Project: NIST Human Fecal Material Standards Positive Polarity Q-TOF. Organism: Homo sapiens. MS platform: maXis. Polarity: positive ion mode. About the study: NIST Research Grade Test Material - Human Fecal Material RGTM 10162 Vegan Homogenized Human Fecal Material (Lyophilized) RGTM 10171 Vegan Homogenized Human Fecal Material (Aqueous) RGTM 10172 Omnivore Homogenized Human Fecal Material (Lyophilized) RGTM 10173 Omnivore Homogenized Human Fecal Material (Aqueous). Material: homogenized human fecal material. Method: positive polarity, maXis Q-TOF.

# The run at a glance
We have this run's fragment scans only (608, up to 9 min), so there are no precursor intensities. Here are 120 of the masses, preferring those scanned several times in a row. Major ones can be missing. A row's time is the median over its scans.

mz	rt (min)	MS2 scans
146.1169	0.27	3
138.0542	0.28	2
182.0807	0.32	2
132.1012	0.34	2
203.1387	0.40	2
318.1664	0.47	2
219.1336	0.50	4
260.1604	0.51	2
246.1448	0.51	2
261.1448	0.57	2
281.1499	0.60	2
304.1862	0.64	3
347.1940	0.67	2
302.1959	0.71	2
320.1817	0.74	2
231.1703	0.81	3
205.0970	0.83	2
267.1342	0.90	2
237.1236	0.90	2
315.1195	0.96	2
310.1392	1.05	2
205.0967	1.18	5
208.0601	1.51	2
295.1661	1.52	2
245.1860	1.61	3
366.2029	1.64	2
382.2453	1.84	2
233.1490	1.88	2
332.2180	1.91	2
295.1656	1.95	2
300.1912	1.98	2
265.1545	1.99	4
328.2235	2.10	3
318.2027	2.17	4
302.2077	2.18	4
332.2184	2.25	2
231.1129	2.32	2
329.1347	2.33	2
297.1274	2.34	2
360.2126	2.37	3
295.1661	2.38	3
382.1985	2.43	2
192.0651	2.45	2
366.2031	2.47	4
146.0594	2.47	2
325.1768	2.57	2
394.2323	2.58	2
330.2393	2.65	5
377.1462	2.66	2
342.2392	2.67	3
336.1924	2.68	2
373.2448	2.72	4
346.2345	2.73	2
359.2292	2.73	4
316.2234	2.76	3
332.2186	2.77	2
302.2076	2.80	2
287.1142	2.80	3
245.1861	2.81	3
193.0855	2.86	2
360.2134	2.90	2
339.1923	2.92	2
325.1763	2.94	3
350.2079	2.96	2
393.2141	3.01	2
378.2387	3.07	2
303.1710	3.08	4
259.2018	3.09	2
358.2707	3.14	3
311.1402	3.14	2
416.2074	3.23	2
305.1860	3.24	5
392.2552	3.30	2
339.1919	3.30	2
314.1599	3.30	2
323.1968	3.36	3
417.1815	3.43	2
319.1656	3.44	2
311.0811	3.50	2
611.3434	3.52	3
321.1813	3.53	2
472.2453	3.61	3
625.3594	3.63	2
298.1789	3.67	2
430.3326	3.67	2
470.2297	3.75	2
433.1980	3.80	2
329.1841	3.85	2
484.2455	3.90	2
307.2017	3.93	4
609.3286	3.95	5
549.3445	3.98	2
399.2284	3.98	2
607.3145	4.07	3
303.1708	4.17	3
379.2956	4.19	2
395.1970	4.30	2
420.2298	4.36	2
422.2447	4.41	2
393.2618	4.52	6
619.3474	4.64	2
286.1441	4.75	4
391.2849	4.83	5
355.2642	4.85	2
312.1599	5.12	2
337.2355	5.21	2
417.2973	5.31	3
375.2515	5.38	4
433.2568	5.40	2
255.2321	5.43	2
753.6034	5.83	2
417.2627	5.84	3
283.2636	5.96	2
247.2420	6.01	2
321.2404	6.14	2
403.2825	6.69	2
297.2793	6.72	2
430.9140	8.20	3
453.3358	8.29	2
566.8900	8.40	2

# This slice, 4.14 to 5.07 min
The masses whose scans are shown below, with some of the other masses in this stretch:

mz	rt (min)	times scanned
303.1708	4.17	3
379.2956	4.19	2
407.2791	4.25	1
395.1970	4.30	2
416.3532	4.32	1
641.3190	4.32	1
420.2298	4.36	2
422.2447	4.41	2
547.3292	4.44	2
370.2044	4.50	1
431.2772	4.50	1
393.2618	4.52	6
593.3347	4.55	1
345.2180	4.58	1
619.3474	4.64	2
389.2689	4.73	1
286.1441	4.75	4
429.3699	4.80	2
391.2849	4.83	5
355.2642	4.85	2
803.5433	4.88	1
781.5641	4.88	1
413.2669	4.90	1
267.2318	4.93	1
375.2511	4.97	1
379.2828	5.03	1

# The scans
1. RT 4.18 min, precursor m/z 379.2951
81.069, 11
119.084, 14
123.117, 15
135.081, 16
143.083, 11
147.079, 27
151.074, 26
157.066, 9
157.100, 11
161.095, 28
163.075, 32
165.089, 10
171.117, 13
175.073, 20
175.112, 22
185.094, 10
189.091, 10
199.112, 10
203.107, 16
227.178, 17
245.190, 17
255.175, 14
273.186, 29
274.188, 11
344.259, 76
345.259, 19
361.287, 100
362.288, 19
The ion is C22H39N2O3+. This scan alone may not settle the call.

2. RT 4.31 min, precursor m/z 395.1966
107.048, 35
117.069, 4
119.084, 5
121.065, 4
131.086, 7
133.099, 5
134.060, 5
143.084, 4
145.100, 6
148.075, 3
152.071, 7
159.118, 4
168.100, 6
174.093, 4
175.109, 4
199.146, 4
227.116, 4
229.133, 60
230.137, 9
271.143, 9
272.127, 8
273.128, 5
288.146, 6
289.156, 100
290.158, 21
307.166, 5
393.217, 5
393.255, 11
Likely formula C23H26N2O4 ([M+H]+, ion C23H27N2O4+).
Peak assignments:
- 107.048 C7H7O+
- 117.069 C9H9+
- 119.084 C9H11+
- 131.086 C10H11+
- 134.060 C8H8NO+
- 143.084 C11H11+
- 145.100 C11H13+
- 168.100 C9H14NO2+
- 229.133 C14H17N2O+
- 271.143 C16H19N2O2+
- 272.127 C16H18NO3+
- 289.156 C21H21O+

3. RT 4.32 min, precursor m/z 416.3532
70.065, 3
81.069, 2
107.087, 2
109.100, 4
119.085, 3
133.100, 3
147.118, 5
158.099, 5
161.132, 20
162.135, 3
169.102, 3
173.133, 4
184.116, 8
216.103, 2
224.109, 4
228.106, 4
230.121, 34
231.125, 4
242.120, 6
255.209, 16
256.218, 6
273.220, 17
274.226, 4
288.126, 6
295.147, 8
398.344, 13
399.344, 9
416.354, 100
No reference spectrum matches. Formula: undetermined. Fragments with one fitting formula: 173.133 C13H17+, 161.132 C12H17+, 133.100 C10H13+, 119.085 C9H11+, 109.100 C8H13+, 81.069 C6H9+, 70.065 C4H8N+.

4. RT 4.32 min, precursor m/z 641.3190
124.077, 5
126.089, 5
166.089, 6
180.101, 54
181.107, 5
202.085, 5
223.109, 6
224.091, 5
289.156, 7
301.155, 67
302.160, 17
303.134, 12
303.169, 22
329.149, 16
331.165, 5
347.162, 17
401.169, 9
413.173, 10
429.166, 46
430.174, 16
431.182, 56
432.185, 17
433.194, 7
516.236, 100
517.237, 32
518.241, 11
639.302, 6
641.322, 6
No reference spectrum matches. Formula candidates: C33H45N4O9+, score 0.13.

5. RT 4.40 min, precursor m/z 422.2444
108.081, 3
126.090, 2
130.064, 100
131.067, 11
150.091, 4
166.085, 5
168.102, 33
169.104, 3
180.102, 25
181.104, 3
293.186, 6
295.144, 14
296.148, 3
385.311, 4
Likely formula C25H31N3O3 ([M+H]+, ion C25H32N3O3+).
Peak assignments:
- 130.064 C9H8N+
- 166.085 C9H12NO2+
- 168.102 C9H14NO2+
- 180.102 C10H14NO2+
- 293.186 C16H25N2O3+
- 295.144 C18H19N2O2+

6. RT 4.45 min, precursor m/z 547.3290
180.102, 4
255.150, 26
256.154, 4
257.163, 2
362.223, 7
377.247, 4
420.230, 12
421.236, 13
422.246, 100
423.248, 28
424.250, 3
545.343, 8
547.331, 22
Likely formula C32H42N4O4 ([M+H]+, ion C32H43N4O4+). Class: Tetrapyrroles and derivatives.
Peak assignments:
- 180.102 C10H14NO2+
- 255.150 C16H19N2O+
- 420.230 C30H30NO+
- 421.236 C27H33O4+
- 422.246 C30H32NO+
- 547.331 C32H43N4O4+ (precursor)

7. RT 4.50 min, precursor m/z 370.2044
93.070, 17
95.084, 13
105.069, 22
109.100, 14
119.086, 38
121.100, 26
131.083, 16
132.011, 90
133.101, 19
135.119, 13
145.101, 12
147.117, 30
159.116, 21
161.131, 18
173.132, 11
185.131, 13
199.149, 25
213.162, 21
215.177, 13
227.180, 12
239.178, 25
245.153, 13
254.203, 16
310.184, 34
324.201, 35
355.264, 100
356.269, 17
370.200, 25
Ion formula probably C19H32NO4S+. This scan alone may not settle the call.

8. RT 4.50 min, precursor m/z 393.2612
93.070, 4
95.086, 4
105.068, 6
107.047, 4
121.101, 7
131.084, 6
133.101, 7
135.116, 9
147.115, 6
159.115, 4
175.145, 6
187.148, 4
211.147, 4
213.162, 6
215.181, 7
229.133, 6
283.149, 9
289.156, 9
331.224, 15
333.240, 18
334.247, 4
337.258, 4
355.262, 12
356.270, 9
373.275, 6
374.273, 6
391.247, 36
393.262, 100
Ion formula probably C21H38NaO5+. This scan alone may not settle the call.

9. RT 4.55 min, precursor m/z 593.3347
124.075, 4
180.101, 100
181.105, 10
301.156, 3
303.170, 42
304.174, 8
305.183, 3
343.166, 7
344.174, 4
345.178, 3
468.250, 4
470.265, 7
[M+H]+ of C33H44N4O6; best candidate, uncertain: Urobilinogen, CCC1=C(C)C(Cc2[nH]c(Cc3[nH]c(CC4NC(=O)C(C)=C4CC)c(C)c3CCC(=O)O)c(CCC(=O)O)c2C)NC1=O. Class: Tetrapyrroles and derivatives.
Chance of each structure for C33H44N4O6 [M+H]+:
- Urobilinogen, CCC1=C(C)C(Cc2[nH]c(Cc3[nH]c(CC4NC(=O)C(C)=C4CC)c(C)c3CCC(=O)O)c(CCC(=O)O)c2C)NC1=O (65%)
- CCC1=C(C)C(Cc2[nH]c(Cc3[nH]c(CC4NC(=O)C(CC)=C4C)c(C)c3CCC(=O)O)c(CCC(=O)O)c2C)NC1=O (6%)
- something else (29%)
Peak assignments:
- 124.075 C7H10NO+
- 180.101 C10H14NO2+
- 303.170 C17H23N2O3+
- 344.174 C22H22N3O+

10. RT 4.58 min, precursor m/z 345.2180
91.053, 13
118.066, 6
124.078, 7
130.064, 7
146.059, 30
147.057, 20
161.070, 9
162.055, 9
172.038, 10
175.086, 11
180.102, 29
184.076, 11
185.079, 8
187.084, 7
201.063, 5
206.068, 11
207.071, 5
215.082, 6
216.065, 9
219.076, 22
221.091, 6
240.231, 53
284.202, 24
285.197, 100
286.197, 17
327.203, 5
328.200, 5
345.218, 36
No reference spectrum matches. Formula: undetermined. Fragments with one fitting formula: 130.064 C9H8N+, 91.053 C7H7+.

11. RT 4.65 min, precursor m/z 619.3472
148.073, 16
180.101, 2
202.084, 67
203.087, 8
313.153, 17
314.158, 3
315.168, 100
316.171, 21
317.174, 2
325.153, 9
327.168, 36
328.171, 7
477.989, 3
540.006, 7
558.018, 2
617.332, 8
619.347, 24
Likely Stercobilinogen, CCC1C(=O)NC(Cc2[nH]c(Cc3[nH]c(CC4NC(=O)C(C)C4CC)c(C)c3CCC(=O)O)c(CCC(=O)O)c2C)C1C (C33H48N4O6, [M+Na]+).
Chance of each structure for C33H48N4O6 [M+Na]+:
- Stercobilinogen, CCC1C(=O)NC(Cc2[nH]c(Cc3[nH]c(CC4NC(=O)C(C)C4CC)c(C)c3CCC(=O)O)c(CCC(=O)O)c2C)C1C (71%)
- something else (29%)
Peak assignments:
- 148.073 C7H11NNaO+
- 202.084 C10H13NNaO2+
- 313.153 C18H21N2O3+
- 315.168 C18H23N2O3+
- 619.347 C33H48N4NaO6+ (precursor)

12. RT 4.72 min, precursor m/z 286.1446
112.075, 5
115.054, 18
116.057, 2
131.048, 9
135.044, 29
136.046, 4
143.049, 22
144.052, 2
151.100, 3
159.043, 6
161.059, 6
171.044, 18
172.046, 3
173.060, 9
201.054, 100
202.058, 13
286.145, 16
[M+H]+ of Piperine (C17H19NO3); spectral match. O=C(C=CC=Cc1ccc2c(c1)OCO2)N1CCCCC1.
Peak assignments:
- 112.075 C6H10NO+ (piece *C(=O)N1CCCCC1)
- 115.054 C9H7+
- 135.044 C8H7O2+
- 143.049 C10H7O+
- 159.043 C10H7O2+
- 171.044 C11H7O2+
- 173.060 C11H9O2+ (piece *C=CC=Cc1ccc2c(c1)OCO2)
- 201.054 C12H9O3+ (piece *C(=O)C=CC=Cc1ccc2c(c1)OCO2)
- 286.145 C17H20NO3+ (precursor)

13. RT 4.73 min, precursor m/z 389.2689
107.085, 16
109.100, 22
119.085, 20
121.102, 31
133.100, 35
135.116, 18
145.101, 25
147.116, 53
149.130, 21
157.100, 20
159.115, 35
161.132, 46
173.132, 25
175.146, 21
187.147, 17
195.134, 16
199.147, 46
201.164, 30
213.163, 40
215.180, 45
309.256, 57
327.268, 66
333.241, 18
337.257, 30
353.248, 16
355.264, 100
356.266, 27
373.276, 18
The ion is C24H37O4+. Class: Steroids and steroid derivatives.
Chance of each structure:
- 3,12-Diketocholanic acid, CC(CCC(=O)O)C1CCC2C3CCC4CC(=O)CCC4(C)C3CC(=O)C12C as [M+H]+ (6%)
- 3-alpha-7-beta-12-keto, CC(CCC(=O)O)C1CCC2C3C(O)CC4CC(O)CCC4(C)C3CC(=O)C12C as [M+H-H2O]+ (5%)
- something else (89%)
Peak assignments:
- 107.085 C8H11+
- 109.100 C8H13+
- 119.085 C9H11+
- 133.100 C10H13+
- 135.116 C10H15+
- 145.101 C11H13+
- 147.116 C11H15+
- 157.100 C12H13+
- 159.115 C12H15+
- 161.132 C12H17+
- 173.132 C13H17+
- 175.146 C13H19+
- 187.147 C14H19+
- 199.147 C15H19+
- 201.164 C15H21+
- 213.163 C16H21+
- 309.256 C23H33+ (loss of CH4O4)
- 327.268 C23H35O+ (loss of CH2O3)
- 333.241 C21H33O3+ (loss of C3H4O)
- 353.248 C24H33O2+ (loss of 2 H2O)

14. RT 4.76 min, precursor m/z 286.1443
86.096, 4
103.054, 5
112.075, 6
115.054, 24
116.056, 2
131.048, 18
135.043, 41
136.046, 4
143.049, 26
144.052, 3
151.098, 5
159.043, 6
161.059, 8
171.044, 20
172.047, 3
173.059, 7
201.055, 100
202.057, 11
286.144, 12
[M+H]+ of Piperine (C17H19NO3); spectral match. C1CCN(C(=O)C=CC=Cc2ccc3c(c2)OCO3)CC1.
Peak assignments:
- 86.096 C5H12N+ (piece *N1CCCCC1)
- 103.054 C8H7+
- 112.075 C6H10NO+ (piece *C(=O)N1CCCCC1)
- 115.054 C9H7+
- 131.048 C9H7O+
- 135.043 C8H7O2+
- 143.049 C10H7O+
- 159.043 C10H7O2+
- 171.044 C11H7O2+
- 173.059 C11H9O2+ (piece *C=CC=Cc1ccc2c(c1)OCO2)
- 201.055 C12H9O3+ (piece *C(=O)C=CC=Cc1ccc2c(c1)OCO2)
- 286.144 C17H20NO3+ (precursor)

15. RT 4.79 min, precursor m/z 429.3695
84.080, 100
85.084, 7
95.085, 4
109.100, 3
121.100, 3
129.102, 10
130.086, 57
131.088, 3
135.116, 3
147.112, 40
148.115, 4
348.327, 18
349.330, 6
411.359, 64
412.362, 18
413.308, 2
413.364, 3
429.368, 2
Tentatively 6-amino-2-(12-hydroxyoctadecanoylamino)hexanoic acid, CCCCCCC(O)CCCCCCCCCCC(=O)NC(CCCCN)C(=O)O or a related isomer (C24H48N2O4, [M+H]+). Class: Carboxylic acids and derivatives.
Chance of each structure for C24H48N2O4 [M+H]+:
- 6-amino-2-(12-hydroxyoctadecanoylamino)hexanoic acid, CCCCCCC(O)CCCCCCCCCCC(=O)NC(CCCCN)C(=O)O (26%)
- CCCCCCC(O)CCCCCCCCCCC(=O)NCCCCC(N)C(=O)O (in silico) (3%)
- something else (71%)
Peak assignments:
- 84.080 C5H10N+
- 129.102 C6H13N2O+
- 130.086 C6H12NO2+
- 147.112 C6H15N2O2+
- 411.359 C24H47N2O3+ (loss of H2O)
- 429.368 C24H49N2O4+ (precursor)

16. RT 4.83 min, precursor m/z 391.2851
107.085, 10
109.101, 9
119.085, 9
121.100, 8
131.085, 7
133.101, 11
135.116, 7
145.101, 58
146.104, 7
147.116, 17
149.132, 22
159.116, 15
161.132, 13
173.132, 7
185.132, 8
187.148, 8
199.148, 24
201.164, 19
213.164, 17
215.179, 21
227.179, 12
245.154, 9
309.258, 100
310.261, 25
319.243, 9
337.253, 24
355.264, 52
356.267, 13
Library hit: 12-Ketolithocholic acid; C24H38O4; [M+H]+; C12(C)CCC(O)CC1CCC1C2CC(=O)C2(C)C(C(C)CCC(=O)O)CCC12. Compound class: Steroids and steroid derivatives.
Peak assignments:
- 107.085 C8H11+
- 109.101 C8H13+
- 119.085 C9H11+
- 121.100 C9H13+
- 131.085 C10H11+
- 133.101 C10H13+
- 135.116 C10H15+
- 145.101 C11H13+
- 147.116 C11H15+
- 149.132 C11H17+
- 159.116 C12H15+
- 161.132 C12H17+
- 173.132 C13H17+
- 185.132 C14H17+
- 187.148 C14H19+
- 199.148 C15H19+
- 201.164 C15H21+
- 213.164 C16H21+
- 215.179 C16H23+
- 227.179 C17H23+
- 245.154 C16H21O2+

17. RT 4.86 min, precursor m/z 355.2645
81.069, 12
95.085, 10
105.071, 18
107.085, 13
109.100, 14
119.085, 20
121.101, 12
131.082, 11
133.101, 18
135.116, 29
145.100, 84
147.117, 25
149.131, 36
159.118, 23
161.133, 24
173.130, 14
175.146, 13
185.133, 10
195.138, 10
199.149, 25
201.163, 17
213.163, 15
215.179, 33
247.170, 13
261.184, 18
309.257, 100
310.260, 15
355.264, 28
Appears at about the same time as scan 16, and the two masses fit one molecule, C24H38O4, as [M+H]+ there and [M+H-2H2O]+ here. The ion is then C24H35O2+.
Peak assignments:
- 81.069 C6H9+
- 95.085 C7H11+
- 107.085 C8H11+
- 119.085 C9H11+
- 121.101 C9H13+
- 133.101 C10H13+
- 135.116 C10H15+
- 145.100 C11H13+
- 147.117 C11H15+
- 149.131 C11H17+
- 195.138 C12H19O2+
- 201.163 C15H21+
- 213.163 C16H21+
- 215.179 C16H23+
- 261.184 C17H25O2+ (loss of C7H10)
- 309.257 C23H33+ (loss of CH2O2)
- 355.264 C24H35O2+ (precursor)

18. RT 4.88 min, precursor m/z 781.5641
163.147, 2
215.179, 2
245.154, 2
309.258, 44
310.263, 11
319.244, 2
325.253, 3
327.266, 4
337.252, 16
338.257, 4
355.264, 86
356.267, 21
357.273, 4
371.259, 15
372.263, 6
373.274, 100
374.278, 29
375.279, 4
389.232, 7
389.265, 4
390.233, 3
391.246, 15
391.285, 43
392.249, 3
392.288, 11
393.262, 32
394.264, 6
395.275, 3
Elutes with scan 16, and the two masses fit one molecule, C24H38O4, as [M+H]+ there and [2M+H]+ here. That would make the ion C48H77O8+.

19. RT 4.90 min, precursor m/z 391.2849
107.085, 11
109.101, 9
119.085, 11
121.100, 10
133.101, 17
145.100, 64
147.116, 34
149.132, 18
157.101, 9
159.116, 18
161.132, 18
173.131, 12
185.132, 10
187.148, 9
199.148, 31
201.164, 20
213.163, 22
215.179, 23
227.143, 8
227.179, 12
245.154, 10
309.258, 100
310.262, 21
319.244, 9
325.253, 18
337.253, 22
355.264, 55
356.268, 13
C24H38O4, seen as [M+H]+. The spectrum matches 12-Ketolithocholic acid, CC(CCC(=O)O)C1CCC2C3CCC4CC(O)CCC4(C)C3CC(=O)C12C (MSI level 2).
Peak assignments:
- 107.085 C8H11+
- 109.101 C8H13+
- 119.085 C9H11+
- 121.100 C9H13+
- 133.101 C10H13+
- 145.100 C11H13+
- 147.116 C11H15+
- 149.132 C11H17+
- 157.101 C12H13+
- 159.116 C12H15+
- 161.132 C12H17+
- 173.131 C13H17+
- 185.132 C14H17+
- 199.148 C15H19+
- 201.164 C15H21+
- 213.163 C16H21+
- 215.179 C16H23+
- 227.179 C17H23+
- 245.154 C16H21O2+

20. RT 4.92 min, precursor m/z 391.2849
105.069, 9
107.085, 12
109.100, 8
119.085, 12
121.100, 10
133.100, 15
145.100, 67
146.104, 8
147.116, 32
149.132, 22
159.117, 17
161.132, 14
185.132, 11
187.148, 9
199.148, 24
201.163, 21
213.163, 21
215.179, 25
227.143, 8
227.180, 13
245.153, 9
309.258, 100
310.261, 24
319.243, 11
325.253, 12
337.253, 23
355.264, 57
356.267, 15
[M+H]+, C24H38O4, CC(CCC(=O)O)C1CCC2C3CCC4CC(O)CCC4(C)C3CC(=O)C12C, 12-Ketolithocholic acid [level 2].
Peak assignments:
- 105.069 C8H9+
- 107.085 C8H11+
- 109.100 C8H13+
- 119.085 C9H11+
- 121.100 C9H13+
- 133.100 C10H13+
- 145.100 C11H13+
- 147.116 C11H15+
- 149.132 C11H17+
- 159.117 C12H15+
- 161.132 C12H17+
- 185.132 C14H17+
- 187.148 C14H19+
- 199.148 C15H19+
- 201.163 C15H21+
- 213.163 C16H21+
- 215.179 C16H23+
- 245.153 C16H21O2+
- 309.258 C23H33+
- 337.253 C24H33O+ (loss of 3 H2O)

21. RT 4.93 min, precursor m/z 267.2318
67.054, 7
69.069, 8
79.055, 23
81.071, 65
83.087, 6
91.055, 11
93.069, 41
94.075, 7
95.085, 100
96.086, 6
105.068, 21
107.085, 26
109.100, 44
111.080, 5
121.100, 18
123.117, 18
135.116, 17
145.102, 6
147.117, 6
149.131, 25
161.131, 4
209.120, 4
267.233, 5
The ion is C17H31O2+. This scan alone may not settle the call.
Peak assignments:
- 67.054 C5H7+
- 69.069 C5H9+
- 81.071 C6H9+
- 93.069 C7H9+
- 95.085 C7H11+
- 105.068 C8H9+
- 107.085 C8H11+
- 111.080 C7H11O+
- 121.100 C9H13+
- 123.117 C9H15+
- 135.116 C10H15+
- 267.233 C17H31O2+ (precursor)

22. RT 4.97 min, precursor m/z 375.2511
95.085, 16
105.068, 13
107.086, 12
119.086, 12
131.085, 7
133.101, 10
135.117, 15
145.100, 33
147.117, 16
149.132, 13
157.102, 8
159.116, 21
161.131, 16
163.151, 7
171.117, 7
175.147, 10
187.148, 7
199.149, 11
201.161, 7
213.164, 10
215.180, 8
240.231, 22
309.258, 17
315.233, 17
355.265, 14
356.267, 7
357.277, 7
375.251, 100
Ion formula probably C23H35O4+.
Peak assignments:
- 95.085 C7H11+
- 105.068 C8H9+
- 119.086 C9H11+
- 131.085 C10H11+
- 133.101 C10H13+
- 135.117 C10H15+
- 145.100 C11H13+
- 147.117 C11H15+
- 149.132 C11H17+
- 159.116 C12H15+
- 161.131 C12H17+
- 175.147 C13H19+
- 187.148 C14H19+
- 213.164 C16H21+
- 375.251 C23H35O4+ (precursor)

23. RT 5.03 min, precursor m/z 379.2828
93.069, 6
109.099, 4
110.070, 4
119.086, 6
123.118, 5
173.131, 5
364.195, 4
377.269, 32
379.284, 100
The ion is C23H39O4+. This scan alone may not settle the call.

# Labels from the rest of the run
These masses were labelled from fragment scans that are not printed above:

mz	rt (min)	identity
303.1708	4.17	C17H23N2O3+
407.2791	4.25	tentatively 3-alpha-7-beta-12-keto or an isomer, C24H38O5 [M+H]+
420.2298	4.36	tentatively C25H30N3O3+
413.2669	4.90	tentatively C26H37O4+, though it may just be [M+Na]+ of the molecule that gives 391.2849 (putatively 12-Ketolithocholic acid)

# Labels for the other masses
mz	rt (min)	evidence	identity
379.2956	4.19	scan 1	probably C22H39N2O3+
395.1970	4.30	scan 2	probably C23H26N2O4 [M+H]+
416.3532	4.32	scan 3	no label
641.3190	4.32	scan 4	no label
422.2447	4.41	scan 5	probably C25H31N3O3 [M+H]+
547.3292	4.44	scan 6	probably C32H42N4O4 [M+H]+
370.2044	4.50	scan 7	tentatively C19H32NO4S+
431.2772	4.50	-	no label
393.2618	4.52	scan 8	tentatively C21H38NaO5+
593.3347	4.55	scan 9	tentatively Urobilinogen, C33H44N4O6 [M+H]+
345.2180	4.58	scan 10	no label
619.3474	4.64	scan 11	likely Stercobilinogen, C33H48N4O6 [M+Na]+
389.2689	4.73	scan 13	C24H37O4+
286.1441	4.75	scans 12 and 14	putatively Piperine, C17H19NO3 [M+H]+
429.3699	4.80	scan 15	tentatively 6-amino-2-(12-hydroxyoctadecanoylamino)hexanoic acid or an isomer, C24H48N2O4 [M+H]+
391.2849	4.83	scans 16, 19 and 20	putatively 12-Ketolithocholic acid, C24H38O4 [M+H]+
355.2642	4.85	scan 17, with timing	probably [M+H-2H2O]+ of the molecule that gives 391.2849 (putatively 12-Ketolithocholic acid)
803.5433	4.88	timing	probably [2M+Na]+ of the molecule that gives 391.2849 (putatively 12-Ketolithocholic acid)
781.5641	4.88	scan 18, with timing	probably [2M+H]+ of the molecule that gives 391.2849 (putatively 12-Ketolithocholic acid)
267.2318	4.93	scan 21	probably C17H31O2+
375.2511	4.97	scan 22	tentatively C23H35O4+
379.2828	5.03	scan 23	probably C23H39O4+

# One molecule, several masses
- At 4.83 min, 4 masses probably come from one molecule, putatively 12-Ketolithocholic acid (C24H38O4): 391.2849 [M+H]+, 355.2642 [M+H-2H2O]+, 781.5641 [2M+H]+ and 803.5433 [2M+Na]+.